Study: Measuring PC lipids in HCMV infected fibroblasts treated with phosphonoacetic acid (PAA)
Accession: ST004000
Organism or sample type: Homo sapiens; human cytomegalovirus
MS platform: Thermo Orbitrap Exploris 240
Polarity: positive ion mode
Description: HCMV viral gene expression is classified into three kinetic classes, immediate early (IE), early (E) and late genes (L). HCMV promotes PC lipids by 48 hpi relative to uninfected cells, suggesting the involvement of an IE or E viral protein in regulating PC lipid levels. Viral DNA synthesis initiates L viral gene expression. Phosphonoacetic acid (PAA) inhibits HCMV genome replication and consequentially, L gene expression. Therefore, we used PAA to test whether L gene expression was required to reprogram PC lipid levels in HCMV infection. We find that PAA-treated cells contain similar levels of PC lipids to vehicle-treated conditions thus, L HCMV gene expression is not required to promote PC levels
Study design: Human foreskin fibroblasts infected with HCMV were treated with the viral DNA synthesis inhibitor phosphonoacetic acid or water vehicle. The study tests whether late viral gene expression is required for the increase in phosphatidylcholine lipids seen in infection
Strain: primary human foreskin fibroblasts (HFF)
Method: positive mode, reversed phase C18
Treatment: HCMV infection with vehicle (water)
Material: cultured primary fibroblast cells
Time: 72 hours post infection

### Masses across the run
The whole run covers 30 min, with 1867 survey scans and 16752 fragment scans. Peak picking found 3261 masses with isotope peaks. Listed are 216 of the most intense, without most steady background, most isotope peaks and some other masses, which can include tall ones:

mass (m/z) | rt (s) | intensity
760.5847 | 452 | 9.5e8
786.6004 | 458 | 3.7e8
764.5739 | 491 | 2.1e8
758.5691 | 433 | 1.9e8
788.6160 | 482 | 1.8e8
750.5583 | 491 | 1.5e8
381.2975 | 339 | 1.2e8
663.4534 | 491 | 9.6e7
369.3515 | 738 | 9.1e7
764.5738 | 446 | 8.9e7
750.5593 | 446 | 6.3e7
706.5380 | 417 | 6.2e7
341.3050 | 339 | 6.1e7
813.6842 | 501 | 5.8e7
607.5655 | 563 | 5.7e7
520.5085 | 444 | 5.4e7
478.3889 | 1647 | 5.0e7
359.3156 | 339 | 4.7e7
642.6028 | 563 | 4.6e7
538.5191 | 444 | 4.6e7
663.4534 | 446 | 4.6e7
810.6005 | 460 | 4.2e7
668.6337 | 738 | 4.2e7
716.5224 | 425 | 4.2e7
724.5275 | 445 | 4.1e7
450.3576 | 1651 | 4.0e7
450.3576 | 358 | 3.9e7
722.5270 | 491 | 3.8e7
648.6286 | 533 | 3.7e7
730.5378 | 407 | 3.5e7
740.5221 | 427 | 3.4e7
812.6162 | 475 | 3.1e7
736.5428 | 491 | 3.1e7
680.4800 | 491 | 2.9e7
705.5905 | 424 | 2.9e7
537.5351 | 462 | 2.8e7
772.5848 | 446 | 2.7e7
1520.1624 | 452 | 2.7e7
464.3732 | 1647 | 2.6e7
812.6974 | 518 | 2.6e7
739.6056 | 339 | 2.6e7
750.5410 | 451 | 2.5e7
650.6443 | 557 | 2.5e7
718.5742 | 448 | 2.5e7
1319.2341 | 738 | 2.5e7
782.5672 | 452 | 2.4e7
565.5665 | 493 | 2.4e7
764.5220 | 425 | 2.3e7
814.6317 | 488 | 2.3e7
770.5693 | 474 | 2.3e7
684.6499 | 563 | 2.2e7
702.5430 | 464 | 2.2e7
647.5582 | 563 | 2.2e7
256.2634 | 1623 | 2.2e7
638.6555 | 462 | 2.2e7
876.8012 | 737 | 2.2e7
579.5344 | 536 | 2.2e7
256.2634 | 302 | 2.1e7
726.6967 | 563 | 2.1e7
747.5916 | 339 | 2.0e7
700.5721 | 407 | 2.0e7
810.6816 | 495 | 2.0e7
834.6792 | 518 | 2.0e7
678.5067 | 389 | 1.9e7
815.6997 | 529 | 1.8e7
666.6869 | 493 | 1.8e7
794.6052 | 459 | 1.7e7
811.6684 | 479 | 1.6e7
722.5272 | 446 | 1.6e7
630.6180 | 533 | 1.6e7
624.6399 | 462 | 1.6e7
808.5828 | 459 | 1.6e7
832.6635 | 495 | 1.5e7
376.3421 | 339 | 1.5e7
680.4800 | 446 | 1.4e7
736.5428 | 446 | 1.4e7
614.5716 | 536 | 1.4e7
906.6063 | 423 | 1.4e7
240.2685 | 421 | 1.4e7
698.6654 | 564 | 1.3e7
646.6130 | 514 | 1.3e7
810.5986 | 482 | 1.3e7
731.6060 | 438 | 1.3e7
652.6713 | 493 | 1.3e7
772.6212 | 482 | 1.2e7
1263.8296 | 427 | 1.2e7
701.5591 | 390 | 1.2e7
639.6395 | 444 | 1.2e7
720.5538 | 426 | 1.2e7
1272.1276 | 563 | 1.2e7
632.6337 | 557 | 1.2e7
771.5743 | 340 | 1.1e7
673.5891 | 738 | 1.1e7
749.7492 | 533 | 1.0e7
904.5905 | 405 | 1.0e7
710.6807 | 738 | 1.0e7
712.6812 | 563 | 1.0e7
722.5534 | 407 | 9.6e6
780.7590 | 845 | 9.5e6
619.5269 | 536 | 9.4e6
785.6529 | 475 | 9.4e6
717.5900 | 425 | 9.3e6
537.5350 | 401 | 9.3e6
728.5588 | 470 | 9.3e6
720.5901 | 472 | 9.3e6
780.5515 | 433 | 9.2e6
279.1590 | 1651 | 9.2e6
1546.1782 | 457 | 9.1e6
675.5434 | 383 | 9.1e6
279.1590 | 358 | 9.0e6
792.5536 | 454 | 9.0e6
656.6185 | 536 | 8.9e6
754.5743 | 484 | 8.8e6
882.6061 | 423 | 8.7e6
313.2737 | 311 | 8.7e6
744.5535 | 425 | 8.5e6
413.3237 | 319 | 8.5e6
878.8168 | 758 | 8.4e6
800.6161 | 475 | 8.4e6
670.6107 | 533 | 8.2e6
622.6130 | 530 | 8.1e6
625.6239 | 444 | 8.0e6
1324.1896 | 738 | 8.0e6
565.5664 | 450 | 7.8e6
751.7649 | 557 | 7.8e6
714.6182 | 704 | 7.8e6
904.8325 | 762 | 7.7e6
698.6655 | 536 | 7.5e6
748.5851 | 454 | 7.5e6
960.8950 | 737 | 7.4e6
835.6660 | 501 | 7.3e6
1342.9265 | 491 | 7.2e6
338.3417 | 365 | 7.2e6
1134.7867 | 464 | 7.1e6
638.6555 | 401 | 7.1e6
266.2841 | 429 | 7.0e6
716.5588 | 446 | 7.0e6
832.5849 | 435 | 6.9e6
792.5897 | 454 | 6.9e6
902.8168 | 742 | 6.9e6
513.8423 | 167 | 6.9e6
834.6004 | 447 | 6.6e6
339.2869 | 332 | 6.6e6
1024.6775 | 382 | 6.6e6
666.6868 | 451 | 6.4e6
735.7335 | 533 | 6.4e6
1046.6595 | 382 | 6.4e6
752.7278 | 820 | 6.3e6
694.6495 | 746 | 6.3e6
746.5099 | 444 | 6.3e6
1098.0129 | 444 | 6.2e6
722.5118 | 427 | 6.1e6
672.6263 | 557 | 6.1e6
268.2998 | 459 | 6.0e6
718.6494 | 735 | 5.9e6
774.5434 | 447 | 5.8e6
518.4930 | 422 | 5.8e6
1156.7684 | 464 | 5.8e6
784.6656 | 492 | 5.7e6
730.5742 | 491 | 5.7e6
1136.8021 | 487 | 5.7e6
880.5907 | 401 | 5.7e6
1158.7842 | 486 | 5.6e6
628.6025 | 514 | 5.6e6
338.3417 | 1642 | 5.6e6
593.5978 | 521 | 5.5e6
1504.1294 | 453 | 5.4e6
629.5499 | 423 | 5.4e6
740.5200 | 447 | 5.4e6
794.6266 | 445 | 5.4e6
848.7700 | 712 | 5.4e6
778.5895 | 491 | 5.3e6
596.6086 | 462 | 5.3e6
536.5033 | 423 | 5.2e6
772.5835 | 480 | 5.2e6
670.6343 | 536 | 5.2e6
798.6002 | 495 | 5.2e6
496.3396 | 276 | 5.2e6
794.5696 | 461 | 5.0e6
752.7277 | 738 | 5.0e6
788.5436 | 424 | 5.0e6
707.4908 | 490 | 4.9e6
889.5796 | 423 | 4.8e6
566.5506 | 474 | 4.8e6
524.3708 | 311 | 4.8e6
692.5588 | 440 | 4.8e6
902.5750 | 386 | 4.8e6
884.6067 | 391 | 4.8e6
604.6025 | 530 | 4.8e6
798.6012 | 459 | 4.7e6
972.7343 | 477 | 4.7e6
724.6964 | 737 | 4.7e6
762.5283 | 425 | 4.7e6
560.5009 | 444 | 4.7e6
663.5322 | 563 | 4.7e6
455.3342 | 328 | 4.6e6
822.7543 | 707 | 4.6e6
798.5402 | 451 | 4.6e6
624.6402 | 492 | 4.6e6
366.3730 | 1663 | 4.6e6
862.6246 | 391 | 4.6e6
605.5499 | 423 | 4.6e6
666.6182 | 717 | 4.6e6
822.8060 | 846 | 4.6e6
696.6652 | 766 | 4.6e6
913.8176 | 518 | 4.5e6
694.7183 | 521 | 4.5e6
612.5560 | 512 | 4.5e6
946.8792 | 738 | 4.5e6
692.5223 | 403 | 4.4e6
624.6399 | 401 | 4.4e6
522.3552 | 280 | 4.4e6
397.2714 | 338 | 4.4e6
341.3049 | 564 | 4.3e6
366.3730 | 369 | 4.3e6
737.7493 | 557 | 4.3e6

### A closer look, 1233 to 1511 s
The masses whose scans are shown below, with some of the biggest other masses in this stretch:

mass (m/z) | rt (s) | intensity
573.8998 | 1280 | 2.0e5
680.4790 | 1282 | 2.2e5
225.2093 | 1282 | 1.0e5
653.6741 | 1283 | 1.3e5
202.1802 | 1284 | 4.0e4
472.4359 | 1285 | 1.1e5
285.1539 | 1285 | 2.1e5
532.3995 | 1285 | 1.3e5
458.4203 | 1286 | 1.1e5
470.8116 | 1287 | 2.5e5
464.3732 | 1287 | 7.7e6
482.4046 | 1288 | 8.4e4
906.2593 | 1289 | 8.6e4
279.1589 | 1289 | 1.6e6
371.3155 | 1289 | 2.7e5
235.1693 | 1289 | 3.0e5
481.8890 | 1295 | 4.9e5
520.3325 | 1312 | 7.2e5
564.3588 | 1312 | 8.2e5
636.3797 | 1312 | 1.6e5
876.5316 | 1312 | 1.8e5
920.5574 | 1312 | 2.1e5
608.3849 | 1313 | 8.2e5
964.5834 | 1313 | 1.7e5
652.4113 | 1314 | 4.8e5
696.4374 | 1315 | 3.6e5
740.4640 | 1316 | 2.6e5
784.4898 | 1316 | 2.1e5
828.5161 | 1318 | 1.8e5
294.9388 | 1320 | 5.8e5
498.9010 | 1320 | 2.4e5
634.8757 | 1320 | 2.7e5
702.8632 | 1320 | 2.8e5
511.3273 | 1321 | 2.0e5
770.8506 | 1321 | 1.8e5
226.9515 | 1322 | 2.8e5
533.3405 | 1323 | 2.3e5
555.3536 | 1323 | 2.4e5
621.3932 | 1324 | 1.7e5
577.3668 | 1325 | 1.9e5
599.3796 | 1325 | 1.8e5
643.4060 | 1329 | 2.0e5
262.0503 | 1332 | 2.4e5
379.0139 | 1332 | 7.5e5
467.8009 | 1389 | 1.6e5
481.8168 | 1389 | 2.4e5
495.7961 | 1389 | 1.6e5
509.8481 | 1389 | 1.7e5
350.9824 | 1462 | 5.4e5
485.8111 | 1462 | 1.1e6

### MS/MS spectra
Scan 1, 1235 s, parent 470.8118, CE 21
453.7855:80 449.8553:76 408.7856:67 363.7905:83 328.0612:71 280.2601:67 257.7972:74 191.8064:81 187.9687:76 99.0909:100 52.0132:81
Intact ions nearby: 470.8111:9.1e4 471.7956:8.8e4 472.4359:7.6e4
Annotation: Reads as inorganic or metal-containing ion.

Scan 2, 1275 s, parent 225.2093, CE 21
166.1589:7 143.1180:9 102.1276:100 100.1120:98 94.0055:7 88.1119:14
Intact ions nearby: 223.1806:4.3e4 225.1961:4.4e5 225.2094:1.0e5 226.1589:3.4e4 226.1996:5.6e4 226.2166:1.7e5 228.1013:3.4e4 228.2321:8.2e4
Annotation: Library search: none. No confident formula. The spectrum may be mixed.

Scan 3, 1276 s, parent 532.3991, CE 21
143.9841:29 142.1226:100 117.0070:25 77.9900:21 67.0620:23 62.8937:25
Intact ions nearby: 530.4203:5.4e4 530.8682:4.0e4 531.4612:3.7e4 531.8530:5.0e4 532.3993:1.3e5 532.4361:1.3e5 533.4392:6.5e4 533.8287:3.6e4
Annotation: Tentative composition C32H54NO5+. A better scan would help confirm this. The spectrum may be mixed.

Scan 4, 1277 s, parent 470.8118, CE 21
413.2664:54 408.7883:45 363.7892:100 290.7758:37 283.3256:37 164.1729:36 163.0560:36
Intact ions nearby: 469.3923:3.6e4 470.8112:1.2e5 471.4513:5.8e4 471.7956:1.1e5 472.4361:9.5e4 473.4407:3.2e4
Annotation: Reads as inorganic or metal-containing ion. A better scan would help confirm this.

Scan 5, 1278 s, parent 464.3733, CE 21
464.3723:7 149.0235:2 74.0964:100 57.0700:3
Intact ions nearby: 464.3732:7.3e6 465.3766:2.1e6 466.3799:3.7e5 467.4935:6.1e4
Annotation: Tentative composition C28H50NO4+.
Annotated peaks: 74.0964: C4H12N+ | 464.3723: precursor

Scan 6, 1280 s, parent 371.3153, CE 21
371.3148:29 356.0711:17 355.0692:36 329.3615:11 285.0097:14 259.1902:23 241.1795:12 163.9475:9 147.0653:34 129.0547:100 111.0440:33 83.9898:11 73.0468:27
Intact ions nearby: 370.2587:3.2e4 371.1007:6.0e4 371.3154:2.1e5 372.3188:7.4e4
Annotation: Likely Di(2-ethylhexyl) adipate, CCCCC(CC)COC(=O)CCCCC(=O)OCC(CC)CCCC (C22H42O4, [M+H]+).
Structure candidates for C22H42O4 [M+H]+, most likely first: Di(2-ethylhexyl) adipate, CCCCC(CC)COC(=O)CCCCC(=O)OCC(CC)CCCC 0.88 | Dioctyl adipate, CCCCCCCCOC(=O)CCCCC(=O)OCCCCCCCC 0.03 | not listed 0.09
Annotated peaks: 111.0440: C6H7O2+ | 129.0547: C6H9O3+ | 147.0653: C6H11O4+ | 241.1795: C14H25O3+ from *C(=O)CCCCC(=O)OCC(CC)CCCC | 259.1902: C14H27O4+ from *OC(=O)CCCCC(=O)OCC(CC)CCCC | 371.3148: precursor

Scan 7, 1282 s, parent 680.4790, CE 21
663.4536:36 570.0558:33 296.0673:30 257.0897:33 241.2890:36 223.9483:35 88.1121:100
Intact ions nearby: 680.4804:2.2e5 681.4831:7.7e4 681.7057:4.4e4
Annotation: Composition C42H67NO4P+; not identified further. This ion alone may not settle the call.
Annotated peaks: 241.2890: C17H37+ | 663.4536: C42H64O4P+ (NH3 lost)

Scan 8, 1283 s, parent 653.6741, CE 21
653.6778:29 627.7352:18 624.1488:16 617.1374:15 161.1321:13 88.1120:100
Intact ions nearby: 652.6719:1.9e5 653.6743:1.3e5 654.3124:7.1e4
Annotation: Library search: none. No confident formula.

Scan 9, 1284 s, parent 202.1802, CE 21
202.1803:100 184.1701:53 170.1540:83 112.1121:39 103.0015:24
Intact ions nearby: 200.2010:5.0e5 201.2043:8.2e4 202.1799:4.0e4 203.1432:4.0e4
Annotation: Ion C11H24NO2+, likely [M+H]+ of C11H23NO2; structure open.
Structure candidates for C11H23NO2 [M+H]+, most likely first: 11-aminoundecanoicacid, NCCCCCCCCCCC(=O)O 0.11 | not listed 0.89
Annotated peaks: 112.1121: C7H14N+ (C4H10O2 lost) | 170.1540: C10H20NO+ (CH4O lost) | 184.1701: C11H22NO+ (H2O lost) | 202.1803: precursor

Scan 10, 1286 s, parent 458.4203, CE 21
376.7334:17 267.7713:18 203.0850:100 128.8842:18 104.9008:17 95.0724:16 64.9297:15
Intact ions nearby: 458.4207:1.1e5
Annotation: Tentative composition C27H56NO4+. A better scan would help confirm this.

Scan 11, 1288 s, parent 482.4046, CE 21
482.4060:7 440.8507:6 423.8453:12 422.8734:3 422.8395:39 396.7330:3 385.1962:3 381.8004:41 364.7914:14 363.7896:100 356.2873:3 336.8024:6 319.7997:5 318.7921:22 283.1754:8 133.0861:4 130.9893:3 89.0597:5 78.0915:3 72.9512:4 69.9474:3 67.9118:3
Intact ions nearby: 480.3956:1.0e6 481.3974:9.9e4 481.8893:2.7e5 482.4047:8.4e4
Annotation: Tentative composition C25H56NO7+. The call may need more than this one scan. Much of the strong signal is not assigned to this ion. The spectrum may be mixed.

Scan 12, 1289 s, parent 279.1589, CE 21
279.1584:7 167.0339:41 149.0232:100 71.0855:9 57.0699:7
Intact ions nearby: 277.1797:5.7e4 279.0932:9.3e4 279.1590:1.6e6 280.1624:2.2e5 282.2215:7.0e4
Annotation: Tentatively MEHP, CCCCC(CC)COC(=O)c1ccccc1C(=O)O (C16H22O4, [M+H]+).
Structure candidates for C16H22O4 [M+H]+, most likely first: MEHP, CCCCC(CC)COC(=O)c1ccccc1C(=O)O 0.67 | Octyl hydrogen phthalate, CCCCCCCCOC(=O)c1ccccc1C(=O)O 0.04 | not listed 0.29
Annotated peaks: 57.0699: C4H9+ | 71.0855: C5H11+ | 149.0232: C8H5O3+ | 167.0339: C8H7O4+ | 279.1584: precursor

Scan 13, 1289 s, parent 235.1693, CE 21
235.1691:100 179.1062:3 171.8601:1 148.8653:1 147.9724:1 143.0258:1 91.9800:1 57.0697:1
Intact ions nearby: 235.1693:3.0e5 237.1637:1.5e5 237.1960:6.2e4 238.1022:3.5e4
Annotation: Ion C15H23O2+, likely [M+H]+ of C15H22O2; structure open.

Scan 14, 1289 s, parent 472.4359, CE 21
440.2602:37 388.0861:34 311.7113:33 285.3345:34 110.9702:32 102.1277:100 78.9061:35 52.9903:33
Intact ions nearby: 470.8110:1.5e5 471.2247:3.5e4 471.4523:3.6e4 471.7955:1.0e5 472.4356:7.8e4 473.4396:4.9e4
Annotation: Tentative composition C28H58NO4+. A better scan would help confirm this. Much of the strong signal is not assigned to this ion. The spectrum may be mixed.

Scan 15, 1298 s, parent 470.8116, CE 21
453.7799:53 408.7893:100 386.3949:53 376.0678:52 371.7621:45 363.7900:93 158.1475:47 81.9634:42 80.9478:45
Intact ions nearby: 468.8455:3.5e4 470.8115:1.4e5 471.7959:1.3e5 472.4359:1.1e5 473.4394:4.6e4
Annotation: Reads as inorganic or metal-containing ion.

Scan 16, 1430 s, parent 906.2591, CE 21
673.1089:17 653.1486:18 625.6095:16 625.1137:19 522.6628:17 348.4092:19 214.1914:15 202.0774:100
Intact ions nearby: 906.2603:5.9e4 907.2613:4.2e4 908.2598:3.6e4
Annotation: Reads as siloxane background ion. A better scan would help confirm this.

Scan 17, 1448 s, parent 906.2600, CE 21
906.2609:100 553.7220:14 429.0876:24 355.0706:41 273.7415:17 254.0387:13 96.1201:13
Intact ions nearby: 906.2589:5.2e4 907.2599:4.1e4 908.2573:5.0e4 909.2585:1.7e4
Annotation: Reads as siloxane background ion. A better scan would help confirm this.

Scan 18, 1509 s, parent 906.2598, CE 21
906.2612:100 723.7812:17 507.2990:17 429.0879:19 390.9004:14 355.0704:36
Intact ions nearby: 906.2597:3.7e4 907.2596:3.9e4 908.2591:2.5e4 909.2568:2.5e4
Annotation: Reads as siloxane background ion. A better scan would help confirm this.

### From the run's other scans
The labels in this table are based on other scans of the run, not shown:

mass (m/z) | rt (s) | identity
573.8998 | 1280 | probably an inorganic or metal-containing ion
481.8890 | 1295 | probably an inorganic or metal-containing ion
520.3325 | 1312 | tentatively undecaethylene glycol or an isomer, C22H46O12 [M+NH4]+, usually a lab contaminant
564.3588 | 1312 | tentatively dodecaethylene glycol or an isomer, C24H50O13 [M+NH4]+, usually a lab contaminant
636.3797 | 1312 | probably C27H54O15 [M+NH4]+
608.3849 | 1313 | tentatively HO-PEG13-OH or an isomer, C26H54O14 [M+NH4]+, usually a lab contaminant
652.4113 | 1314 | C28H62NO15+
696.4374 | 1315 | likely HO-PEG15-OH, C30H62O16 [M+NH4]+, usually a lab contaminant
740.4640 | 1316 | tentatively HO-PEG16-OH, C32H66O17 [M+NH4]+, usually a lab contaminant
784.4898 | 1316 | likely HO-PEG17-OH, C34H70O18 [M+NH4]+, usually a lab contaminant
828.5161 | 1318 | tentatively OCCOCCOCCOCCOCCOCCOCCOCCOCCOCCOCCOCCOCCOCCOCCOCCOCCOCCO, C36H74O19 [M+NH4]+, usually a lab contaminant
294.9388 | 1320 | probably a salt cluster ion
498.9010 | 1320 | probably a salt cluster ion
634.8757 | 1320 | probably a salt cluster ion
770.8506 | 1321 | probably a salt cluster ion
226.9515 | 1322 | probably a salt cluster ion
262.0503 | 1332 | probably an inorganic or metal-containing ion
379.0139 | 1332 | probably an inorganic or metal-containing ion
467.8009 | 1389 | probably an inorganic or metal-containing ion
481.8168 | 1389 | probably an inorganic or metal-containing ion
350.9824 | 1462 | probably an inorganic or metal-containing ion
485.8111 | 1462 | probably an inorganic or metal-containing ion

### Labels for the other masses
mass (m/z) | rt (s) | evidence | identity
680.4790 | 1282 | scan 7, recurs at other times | probably C42H67NO4P+ (perhaps background, or a peak's tail)
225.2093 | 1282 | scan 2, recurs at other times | unknown (perhaps background, or a peak's tail)
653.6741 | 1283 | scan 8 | unknown
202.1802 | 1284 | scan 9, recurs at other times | probably C11H23NO2 [M+H]+ (perhaps background, or a peak's tail)
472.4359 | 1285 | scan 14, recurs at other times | tentatively C28H58NO4+ (the spectrum may be mixed) (perhaps background, or a peak's tail)
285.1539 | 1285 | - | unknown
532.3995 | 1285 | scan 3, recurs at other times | tentatively C32H54NO5+ (the spectrum may be mixed) (perhaps background, or a peak's tail)
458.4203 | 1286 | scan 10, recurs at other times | tentatively C27H56NO4+ (perhaps background, or a peak's tail)
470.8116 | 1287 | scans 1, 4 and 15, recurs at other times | probably an inorganic or metal-containing ion (perhaps background, or a peak's tail)
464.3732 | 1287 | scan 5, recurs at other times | tentatively C28H50NO4+ (perhaps background, or a peak's tail)
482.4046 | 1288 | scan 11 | tentatively C25H56NO7+ (the spectrum may be mixed)
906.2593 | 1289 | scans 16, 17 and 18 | probably a siloxane background ion
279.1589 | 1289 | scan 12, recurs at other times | tentatively MEHP, C16H22O4 [M+H]+, usually a lab contaminant (perhaps background, or a peak's tail)
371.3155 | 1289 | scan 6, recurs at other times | likely Di(2-ethylhexyl) adipate, C22H42O4 [M+H]+, usually a lab contaminant (perhaps background, or a peak's tail)
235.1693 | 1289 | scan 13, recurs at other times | probably C15H22O2 [M+H]+ (perhaps background, or a peak's tail)
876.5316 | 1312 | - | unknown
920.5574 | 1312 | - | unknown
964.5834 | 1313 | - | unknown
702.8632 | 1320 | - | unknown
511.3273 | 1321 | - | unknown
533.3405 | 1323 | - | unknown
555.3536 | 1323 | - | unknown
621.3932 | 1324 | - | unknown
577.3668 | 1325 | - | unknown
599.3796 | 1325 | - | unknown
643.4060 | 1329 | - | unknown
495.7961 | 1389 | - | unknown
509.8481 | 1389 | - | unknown